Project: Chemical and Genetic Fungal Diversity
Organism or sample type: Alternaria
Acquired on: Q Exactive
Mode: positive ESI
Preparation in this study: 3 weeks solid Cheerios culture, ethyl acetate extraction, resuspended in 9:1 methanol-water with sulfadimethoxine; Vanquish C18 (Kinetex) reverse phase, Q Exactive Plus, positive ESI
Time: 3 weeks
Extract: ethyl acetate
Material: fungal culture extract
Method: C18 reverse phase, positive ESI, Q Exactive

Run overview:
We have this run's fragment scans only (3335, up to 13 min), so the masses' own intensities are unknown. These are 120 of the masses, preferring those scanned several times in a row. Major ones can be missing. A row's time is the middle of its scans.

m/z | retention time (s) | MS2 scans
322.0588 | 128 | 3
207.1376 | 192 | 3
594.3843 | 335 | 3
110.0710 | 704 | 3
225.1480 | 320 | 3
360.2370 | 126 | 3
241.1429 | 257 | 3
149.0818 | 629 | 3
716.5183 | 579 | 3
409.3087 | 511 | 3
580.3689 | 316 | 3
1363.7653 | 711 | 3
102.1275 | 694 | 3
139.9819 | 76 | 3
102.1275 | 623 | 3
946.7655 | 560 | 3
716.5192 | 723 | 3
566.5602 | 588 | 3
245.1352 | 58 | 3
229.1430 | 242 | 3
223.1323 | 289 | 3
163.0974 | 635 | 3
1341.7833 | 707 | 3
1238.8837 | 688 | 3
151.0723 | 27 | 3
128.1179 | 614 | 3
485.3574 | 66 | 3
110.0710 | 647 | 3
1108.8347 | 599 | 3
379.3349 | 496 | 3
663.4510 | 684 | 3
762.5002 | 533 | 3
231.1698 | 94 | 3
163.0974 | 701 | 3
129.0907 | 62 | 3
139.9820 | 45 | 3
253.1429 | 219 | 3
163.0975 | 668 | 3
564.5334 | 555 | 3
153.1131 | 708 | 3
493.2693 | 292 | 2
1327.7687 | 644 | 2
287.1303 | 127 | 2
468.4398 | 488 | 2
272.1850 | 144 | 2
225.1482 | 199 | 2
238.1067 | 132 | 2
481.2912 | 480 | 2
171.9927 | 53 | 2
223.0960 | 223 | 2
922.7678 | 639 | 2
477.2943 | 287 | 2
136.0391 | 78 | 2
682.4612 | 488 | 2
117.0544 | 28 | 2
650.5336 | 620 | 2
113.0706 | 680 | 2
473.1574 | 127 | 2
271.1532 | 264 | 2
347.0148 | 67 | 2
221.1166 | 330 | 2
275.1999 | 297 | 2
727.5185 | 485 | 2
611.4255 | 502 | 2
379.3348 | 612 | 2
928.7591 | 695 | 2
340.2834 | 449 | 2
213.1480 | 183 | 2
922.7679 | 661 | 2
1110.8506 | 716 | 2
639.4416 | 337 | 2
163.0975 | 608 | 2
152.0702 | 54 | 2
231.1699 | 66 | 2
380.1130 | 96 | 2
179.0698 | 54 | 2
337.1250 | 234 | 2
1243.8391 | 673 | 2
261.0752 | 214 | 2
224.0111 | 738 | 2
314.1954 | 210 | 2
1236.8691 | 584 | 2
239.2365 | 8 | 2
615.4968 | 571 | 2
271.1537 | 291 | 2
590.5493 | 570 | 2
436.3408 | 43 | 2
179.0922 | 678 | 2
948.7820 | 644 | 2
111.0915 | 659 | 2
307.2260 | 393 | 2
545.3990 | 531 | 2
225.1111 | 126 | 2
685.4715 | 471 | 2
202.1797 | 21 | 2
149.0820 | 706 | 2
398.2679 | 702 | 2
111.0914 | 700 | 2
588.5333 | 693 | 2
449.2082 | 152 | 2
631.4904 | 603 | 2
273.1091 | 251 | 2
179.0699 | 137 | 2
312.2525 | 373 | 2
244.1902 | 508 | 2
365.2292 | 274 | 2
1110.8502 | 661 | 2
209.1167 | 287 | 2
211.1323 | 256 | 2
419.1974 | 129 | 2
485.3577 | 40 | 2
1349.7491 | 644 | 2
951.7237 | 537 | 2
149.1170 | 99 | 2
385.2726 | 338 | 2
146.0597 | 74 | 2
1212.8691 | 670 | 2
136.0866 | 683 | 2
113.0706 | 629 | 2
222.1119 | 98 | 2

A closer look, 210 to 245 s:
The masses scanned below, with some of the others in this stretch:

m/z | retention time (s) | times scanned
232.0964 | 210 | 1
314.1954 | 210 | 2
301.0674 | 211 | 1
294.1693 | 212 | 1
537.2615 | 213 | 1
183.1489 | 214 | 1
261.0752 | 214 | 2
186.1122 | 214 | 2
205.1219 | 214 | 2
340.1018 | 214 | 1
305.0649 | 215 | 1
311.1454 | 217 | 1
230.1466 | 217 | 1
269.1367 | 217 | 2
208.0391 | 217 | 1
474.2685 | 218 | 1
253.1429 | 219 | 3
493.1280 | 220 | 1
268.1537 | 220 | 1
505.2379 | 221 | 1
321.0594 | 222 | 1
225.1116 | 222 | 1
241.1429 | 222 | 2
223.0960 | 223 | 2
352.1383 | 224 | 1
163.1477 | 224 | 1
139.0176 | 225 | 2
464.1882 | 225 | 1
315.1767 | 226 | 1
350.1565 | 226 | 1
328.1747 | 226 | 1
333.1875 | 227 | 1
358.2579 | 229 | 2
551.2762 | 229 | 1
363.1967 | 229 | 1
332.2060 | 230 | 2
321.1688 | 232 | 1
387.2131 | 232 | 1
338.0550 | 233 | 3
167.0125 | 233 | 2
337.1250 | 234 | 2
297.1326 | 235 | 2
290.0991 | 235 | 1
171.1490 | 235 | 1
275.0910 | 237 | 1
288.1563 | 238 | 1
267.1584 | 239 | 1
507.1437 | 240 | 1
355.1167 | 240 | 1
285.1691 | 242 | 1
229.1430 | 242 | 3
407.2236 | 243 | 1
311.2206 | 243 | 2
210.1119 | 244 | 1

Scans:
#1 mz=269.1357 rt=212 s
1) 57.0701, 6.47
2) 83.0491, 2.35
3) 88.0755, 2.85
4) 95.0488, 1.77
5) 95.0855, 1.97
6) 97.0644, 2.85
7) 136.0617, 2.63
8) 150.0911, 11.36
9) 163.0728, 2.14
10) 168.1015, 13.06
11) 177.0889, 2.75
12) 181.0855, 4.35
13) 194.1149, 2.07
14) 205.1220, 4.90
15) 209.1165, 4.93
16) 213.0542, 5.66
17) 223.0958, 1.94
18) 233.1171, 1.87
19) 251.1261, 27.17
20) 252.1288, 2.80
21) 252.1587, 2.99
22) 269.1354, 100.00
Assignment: Best ion formula, uncertain: C12H22NaO5+. This ion alone may not settle the call.

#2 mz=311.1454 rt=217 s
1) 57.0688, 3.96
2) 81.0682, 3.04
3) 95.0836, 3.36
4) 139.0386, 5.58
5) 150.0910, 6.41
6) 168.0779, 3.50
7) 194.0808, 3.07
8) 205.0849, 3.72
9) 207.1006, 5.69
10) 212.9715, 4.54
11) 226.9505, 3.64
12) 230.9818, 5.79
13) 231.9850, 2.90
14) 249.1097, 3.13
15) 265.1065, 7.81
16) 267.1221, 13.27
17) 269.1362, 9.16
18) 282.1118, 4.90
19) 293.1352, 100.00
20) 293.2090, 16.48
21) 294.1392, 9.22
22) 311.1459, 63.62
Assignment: Best ion formula, uncertain: C14H24NaO6+. Confidence 0.82.
Assigned peaks: 139.0386 = C7H7O3+; 207.1006 = C12H15O3+; 269.1362 = C12H22NaO5+ (loss of C2H2O); 293.1352 = C14H22NaO5+ (loss of H2O); 311.1459 = C14H24NaO6+ precursor

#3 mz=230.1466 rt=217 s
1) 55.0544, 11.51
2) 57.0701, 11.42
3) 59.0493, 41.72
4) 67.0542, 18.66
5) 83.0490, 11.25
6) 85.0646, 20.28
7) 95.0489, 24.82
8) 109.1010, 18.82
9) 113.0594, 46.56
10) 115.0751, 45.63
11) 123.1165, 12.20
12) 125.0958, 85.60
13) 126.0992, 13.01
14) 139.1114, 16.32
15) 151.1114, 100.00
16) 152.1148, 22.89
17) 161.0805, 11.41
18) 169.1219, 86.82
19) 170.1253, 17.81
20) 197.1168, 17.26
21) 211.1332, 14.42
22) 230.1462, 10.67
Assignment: Likely formula C12H20O4 ([M+H]+, ion C12H21O4+). The selected precursor is its M+1 isotope peak. Confidence 0.85.

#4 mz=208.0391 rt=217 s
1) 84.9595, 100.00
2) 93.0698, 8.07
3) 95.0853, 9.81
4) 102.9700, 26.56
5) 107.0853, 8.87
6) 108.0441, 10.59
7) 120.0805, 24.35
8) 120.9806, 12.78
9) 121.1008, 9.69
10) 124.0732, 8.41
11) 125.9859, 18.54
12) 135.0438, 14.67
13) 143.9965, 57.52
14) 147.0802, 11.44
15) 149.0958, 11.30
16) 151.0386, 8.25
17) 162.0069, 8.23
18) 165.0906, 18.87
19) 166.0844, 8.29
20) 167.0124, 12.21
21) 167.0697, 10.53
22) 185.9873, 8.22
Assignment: Unassigned.

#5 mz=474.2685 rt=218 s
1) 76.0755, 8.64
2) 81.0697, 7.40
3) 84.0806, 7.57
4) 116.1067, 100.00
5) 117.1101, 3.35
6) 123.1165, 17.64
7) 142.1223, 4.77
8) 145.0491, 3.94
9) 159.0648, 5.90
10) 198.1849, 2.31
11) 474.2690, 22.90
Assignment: Best ion formula, uncertain: C23H40NO9+. Confidence 0.51.
Assigned peaks: 76.0755 = C3H10NO+; 81.0697 = C6H9+; 84.0806 = C5H10N+; 116.1067 = C6H14NO+; 123.1165 = C9H15+; 142.1223 = C8H16NO+; 159.0648 = C7H11O4+; 474.2690 = C23H40NO9+ precursor

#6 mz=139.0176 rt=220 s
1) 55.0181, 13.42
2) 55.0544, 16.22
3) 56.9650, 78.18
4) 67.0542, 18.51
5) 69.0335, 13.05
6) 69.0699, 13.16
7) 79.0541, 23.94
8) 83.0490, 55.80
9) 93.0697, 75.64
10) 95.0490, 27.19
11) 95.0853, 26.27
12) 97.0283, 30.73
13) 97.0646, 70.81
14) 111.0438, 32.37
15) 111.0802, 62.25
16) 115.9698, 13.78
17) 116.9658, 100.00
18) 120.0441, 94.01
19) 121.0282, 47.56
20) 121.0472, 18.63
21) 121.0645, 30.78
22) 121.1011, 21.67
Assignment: Low-mass fragments fit 55.0544 C4H7+.

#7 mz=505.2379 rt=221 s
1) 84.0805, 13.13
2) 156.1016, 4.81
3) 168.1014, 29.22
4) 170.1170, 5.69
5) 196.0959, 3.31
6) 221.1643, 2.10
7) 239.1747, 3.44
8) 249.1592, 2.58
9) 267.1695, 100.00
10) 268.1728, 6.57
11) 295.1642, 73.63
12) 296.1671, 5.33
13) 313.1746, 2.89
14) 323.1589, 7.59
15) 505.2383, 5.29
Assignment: Candidate ion formulas, none certain: C22H37N2O11+, score 0.88. The first would be C22H36N2O11 as [M+H]+. Under C22H37N2O11+: fragments: 323.1589 C16H23N2O5+, 295.1642 C15H23N2O4+, 267.1695 C14H23N2O3+, 170.1170 C9H16NO2+, 168.1014 C9H14NO2+, 156.1016 C8H14NO2+, 84.0805 C5H10N+.

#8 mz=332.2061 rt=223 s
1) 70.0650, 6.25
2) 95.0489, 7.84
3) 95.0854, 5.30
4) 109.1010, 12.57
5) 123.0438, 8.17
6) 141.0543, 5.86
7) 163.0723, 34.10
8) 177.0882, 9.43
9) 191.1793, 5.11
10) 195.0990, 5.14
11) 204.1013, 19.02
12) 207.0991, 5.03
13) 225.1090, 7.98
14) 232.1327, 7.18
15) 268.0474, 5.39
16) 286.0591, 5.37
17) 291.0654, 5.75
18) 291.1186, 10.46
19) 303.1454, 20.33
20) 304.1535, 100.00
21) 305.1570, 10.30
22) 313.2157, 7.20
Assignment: Best ion formula, uncertain: C16H30NO6+. A better scan would help confirm this.

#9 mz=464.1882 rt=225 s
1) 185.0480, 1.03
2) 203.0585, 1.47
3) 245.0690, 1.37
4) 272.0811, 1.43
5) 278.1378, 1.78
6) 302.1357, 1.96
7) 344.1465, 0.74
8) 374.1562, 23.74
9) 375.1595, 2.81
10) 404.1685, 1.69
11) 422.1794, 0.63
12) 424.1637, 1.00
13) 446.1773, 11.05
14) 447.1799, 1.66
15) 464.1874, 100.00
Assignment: Best ion formula, uncertain: C21H31NNaO9+. Confidence 0.62.
Assigned peaks: 278.1378 = C15H20NO4+ (loss of C6H11NaO5); 302.1357 = C15H21NNaO4+ (loss of C6H10O5); 374.1562 = C18H25NNaO6+ (loss of C3H6O3); 404.1685 = C21H26NO7+; 446.1773 = C21H29NNaO8+ (loss of H2O); 464.1874 = C21H31NNaO9+ precursor

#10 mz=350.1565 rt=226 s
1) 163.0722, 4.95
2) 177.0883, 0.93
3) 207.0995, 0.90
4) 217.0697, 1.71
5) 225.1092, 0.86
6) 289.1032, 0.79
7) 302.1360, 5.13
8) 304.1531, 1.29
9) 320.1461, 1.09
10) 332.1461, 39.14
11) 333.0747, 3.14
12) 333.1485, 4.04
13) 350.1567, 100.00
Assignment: Best ion formula, uncertain: C16H25NNaO6+. Confidence 0.84.
Assigned peaks: 163.0722 = C8H12NaO2+ (loss of C8H13NO4); 217.0697 = C9H13O6+ (loss of C7H12NNa); 302.1360 = C15H21NNaO4+ (loss of CH4O2); 332.1461 = C16H23NNaO5+ (loss of H2O); 350.1567 = C16H25NNaO6+ precursor

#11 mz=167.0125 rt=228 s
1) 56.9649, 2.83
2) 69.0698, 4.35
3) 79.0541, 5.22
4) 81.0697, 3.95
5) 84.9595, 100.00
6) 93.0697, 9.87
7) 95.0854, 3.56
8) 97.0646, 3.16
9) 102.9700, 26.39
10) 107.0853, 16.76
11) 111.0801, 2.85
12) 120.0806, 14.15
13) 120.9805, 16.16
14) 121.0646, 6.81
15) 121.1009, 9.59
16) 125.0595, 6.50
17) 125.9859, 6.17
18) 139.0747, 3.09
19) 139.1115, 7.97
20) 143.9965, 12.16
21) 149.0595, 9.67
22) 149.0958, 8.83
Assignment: Likely inorganic or metal-containing ion. A better scan would help confirm this. Confidence 0.78.

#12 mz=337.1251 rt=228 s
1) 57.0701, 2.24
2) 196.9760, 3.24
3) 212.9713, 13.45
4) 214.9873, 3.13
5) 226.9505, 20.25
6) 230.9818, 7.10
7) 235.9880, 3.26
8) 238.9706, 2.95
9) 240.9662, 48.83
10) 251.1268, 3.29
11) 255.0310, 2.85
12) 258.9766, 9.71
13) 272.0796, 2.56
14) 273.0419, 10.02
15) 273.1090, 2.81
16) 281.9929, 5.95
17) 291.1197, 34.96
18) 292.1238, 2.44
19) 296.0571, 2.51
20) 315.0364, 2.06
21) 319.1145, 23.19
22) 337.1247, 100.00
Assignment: Likely formula C15H22O7 ([M+Na]+, ion C15H22NaO7+).

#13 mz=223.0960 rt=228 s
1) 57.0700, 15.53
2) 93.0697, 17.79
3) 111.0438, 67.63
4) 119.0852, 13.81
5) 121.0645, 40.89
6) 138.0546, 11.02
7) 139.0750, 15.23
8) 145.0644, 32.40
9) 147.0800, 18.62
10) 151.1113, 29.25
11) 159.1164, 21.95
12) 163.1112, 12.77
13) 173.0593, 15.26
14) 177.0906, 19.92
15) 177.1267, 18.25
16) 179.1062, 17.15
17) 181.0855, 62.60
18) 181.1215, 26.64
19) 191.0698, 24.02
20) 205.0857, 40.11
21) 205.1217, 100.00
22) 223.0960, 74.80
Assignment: Ion formula C12H15O4+; adduct and structure open. Confidence 1.00.
Assigned peaks: 57.0700 = C4H9+ (loss of C8H6O4); 93.0697 = C7H9+ (loss of C5H6O4); 111.0438 = C6H7O2+ (loss of C6H8O2); 119.0852 = C9H11+ (loss of C3H4O4); 121.0645 = C8H9O+ (loss of C4H6O3); 139.0750 = C8H11O2+ (loss of C4H4O2); 145.0644 = C10H9O+ (loss of C2H6O3); 147.0800 = C10H11O+ (loss of C2H4O3); 151.1113 = C10H15O+ (loss of C2O3); 173.0593 = C11H9O2+; 177.0906 = C11H13O2+ (loss of CH2O2); 179.1062 = C11H15O2+ (loss of CO2); 181.0855 = C10H13O3+ (loss of C2H2O); 191.0698 = C11H11O3+ (loss of CH4O); 205.0857 = C12H13O3+ (loss of H2O); 223.0960 = C12H15O4+ precursor

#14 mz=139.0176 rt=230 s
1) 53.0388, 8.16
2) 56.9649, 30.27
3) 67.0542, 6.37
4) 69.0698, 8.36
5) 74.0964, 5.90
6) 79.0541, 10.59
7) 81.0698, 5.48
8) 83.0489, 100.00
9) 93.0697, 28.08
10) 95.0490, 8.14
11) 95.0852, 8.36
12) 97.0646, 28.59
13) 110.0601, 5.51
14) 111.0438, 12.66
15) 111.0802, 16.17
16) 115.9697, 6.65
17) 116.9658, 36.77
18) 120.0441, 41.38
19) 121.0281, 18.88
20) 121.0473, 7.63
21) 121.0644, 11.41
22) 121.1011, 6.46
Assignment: Likely calcium adduct ion: CaC4H7N2O+. A better scan would help confirm this. Confidence 0.77.

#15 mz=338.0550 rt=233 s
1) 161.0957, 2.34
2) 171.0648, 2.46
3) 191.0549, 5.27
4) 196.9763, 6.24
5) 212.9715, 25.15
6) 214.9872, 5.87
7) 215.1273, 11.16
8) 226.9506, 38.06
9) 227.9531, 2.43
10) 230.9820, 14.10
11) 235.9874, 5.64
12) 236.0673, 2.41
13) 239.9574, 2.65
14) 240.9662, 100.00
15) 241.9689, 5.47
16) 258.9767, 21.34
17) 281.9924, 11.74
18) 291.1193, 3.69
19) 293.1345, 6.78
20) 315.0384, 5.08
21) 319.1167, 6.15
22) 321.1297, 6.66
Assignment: Likely inorganic or metal-containing ion. Confidence 0.80.

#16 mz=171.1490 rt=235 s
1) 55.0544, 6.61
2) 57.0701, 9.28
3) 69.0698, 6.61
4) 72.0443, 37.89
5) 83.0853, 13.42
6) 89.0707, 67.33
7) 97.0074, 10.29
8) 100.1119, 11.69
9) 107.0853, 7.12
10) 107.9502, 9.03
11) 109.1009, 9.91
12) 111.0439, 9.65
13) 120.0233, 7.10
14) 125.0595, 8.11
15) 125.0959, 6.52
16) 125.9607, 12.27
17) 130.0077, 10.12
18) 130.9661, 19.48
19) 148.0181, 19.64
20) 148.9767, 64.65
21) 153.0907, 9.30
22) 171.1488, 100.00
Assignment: Likely formula C9H18N2O ([M+H]+, ion C9H19N2O+).

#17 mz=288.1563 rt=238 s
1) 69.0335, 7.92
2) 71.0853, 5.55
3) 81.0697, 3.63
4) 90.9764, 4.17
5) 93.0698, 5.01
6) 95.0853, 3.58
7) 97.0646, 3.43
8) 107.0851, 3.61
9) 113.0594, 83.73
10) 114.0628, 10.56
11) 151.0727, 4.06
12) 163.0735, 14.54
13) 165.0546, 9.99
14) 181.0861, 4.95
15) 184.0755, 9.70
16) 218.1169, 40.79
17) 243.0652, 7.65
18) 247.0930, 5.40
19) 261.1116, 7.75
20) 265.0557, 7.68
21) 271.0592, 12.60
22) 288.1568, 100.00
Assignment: Low-mass fragments fit 113.0594 C6H9O2+, 93.0698 C7H9+, 71.0853 C5H11+, 69.0335 C4H5O+.

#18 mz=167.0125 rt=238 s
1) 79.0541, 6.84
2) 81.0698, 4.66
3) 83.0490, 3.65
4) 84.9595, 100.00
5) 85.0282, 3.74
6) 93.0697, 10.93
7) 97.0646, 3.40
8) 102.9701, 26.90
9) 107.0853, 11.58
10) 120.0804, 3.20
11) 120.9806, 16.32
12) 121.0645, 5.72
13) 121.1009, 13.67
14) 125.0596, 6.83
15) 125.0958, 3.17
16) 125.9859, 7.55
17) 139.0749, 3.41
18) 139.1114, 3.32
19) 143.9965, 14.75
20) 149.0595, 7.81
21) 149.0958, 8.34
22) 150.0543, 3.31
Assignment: Likely inorganic or metal-containing ion. Confidence 0.80.

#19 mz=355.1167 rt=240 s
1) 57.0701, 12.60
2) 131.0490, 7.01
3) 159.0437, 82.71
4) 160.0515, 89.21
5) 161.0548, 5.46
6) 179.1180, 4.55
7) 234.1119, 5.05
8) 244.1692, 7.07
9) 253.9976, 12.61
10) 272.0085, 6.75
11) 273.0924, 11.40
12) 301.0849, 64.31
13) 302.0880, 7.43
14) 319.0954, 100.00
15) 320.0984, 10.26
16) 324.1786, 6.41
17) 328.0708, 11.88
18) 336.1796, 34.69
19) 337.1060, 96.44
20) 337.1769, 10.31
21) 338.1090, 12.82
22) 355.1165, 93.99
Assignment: Ion formula C20H19O6+; adduct and structure open. Confidence 0.94.
Assigned peaks: 57.0701 = C4H9+; 131.0490 = C9H7O+; 159.0437 = C10H7O2+ (loss of C10H12O4); 160.0515 = C10H8O2+•; 301.0849 = C20H13O3+ (loss of 3 H2O); 319.0954 = C20H15O4+ (loss of 2 H2O); 337.1060 = C20H17O5+ (loss of H2O); 355.1165 = C20H19O6+ precursor

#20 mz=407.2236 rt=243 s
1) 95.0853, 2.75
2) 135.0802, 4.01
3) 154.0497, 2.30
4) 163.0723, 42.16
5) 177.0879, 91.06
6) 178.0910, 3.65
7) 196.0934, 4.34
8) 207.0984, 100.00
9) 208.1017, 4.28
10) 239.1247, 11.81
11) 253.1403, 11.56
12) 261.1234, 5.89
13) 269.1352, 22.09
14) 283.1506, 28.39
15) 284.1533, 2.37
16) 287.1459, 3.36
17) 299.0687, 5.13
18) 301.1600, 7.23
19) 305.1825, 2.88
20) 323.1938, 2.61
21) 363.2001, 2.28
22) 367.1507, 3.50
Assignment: Likely formula C15H30N6O7 ([M+H]+, ion C15H31N6O7+). Confidence 0.75.
Assigned peaks: 135.0802 = C9H11O+; 163.0723 = C6H7N6+; 177.0879 = C7H9N6+; 207.0984 = C8H11N6O+
Structure candidates for C15H30N6O7 [M+H]+, most likely first: 0.49 COCOCN(COC)c1nc(N(CO)COC)nc(N(COC)COC)n1; 0.51 something else

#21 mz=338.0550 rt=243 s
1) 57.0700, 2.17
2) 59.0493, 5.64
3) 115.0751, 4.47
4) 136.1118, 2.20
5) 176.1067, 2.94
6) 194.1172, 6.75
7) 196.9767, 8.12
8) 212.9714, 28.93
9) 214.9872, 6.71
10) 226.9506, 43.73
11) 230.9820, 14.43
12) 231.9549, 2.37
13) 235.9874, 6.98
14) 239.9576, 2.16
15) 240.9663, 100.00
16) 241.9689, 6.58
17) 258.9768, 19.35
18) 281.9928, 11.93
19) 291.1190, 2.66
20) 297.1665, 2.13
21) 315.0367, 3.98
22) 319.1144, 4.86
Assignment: Likely inorganic or metal-containing ion. Confidence 0.80.

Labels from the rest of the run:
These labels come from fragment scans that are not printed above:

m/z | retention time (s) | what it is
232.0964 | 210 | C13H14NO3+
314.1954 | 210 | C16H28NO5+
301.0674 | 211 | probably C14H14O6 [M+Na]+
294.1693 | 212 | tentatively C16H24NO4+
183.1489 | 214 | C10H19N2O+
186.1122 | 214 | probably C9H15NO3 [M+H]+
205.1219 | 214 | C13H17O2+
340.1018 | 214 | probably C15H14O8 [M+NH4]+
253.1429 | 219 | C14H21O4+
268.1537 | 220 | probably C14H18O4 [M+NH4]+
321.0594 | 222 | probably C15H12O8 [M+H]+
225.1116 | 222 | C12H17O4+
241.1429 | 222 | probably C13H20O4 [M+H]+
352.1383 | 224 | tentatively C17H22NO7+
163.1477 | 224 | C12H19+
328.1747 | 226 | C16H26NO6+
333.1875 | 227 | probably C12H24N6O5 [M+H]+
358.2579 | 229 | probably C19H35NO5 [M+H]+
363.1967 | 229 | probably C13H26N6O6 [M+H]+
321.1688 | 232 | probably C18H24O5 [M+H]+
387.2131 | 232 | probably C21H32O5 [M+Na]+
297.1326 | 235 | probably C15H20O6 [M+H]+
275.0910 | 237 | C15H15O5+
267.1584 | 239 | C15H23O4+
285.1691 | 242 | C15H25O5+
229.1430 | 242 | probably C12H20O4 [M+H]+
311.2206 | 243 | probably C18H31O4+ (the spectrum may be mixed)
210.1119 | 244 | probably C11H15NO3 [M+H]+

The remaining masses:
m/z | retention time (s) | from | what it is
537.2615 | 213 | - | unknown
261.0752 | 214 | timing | probably [M+H-H2O]+ of the molecule that gives 301.0674 (C14H14O6)
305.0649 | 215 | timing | probably [M+H-H2O]+ of the molecule that gives 340.1018 (C15H14O8)
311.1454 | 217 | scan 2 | tentatively C14H24NaO6+
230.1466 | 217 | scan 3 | perhaps an isotope peak of C12H21O4+
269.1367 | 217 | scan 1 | tentatively C12H22NaO5+
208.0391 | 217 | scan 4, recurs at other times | unknown (perhaps background, or a peak's tail)
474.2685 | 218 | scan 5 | tentatively C23H40NO9+
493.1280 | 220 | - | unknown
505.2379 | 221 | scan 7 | unknown
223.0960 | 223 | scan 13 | C12H15O4+
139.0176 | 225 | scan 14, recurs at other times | probably a calcium adduct ion (perhaps background, or a peak's tail)
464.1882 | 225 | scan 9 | tentatively C21H31NNaO9+
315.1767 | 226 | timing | probably [M+H-H2O]+ of the molecule that gives 333.1875 (C12H24N6O5)
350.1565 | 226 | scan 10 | tentatively C16H25NNaO6+
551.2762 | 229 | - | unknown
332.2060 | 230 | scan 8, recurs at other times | tentatively C16H30NO6+ (perhaps background, or a peak's tail)
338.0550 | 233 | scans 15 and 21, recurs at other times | probably an inorganic or metal-containing ion (perhaps background, or a peak's tail)
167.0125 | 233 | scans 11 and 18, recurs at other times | probably an inorganic or metal-containing ion (perhaps background, or a peak's tail)
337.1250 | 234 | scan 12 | probably C15H22O7 [M+Na]+
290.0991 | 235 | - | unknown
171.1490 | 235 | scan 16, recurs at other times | probably C9H18N2O [M+H]+ (perhaps background, or a peak's tail)
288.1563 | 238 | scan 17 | unknown
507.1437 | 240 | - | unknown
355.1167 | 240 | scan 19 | C20H19O6+
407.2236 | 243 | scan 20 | probably C15H30N6O7 [M+H]+

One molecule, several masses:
- At 211 s, 2 masses probably come from one molecule, C14H14O6: 301.0674 [M+Na]+ and 261.0752 [M+H-H2O]+.
- At 214 s, 2 masses probably come from one molecule, C15H14O8: 340.1018 [M+NH4]+ and 305.0649 [M+H-H2O]+.
- At 227 s, 2 masses probably come from one molecule, C12H24N6O5: 333.1875 [M+H]+ and 315.1767 [M+H-H2O]+.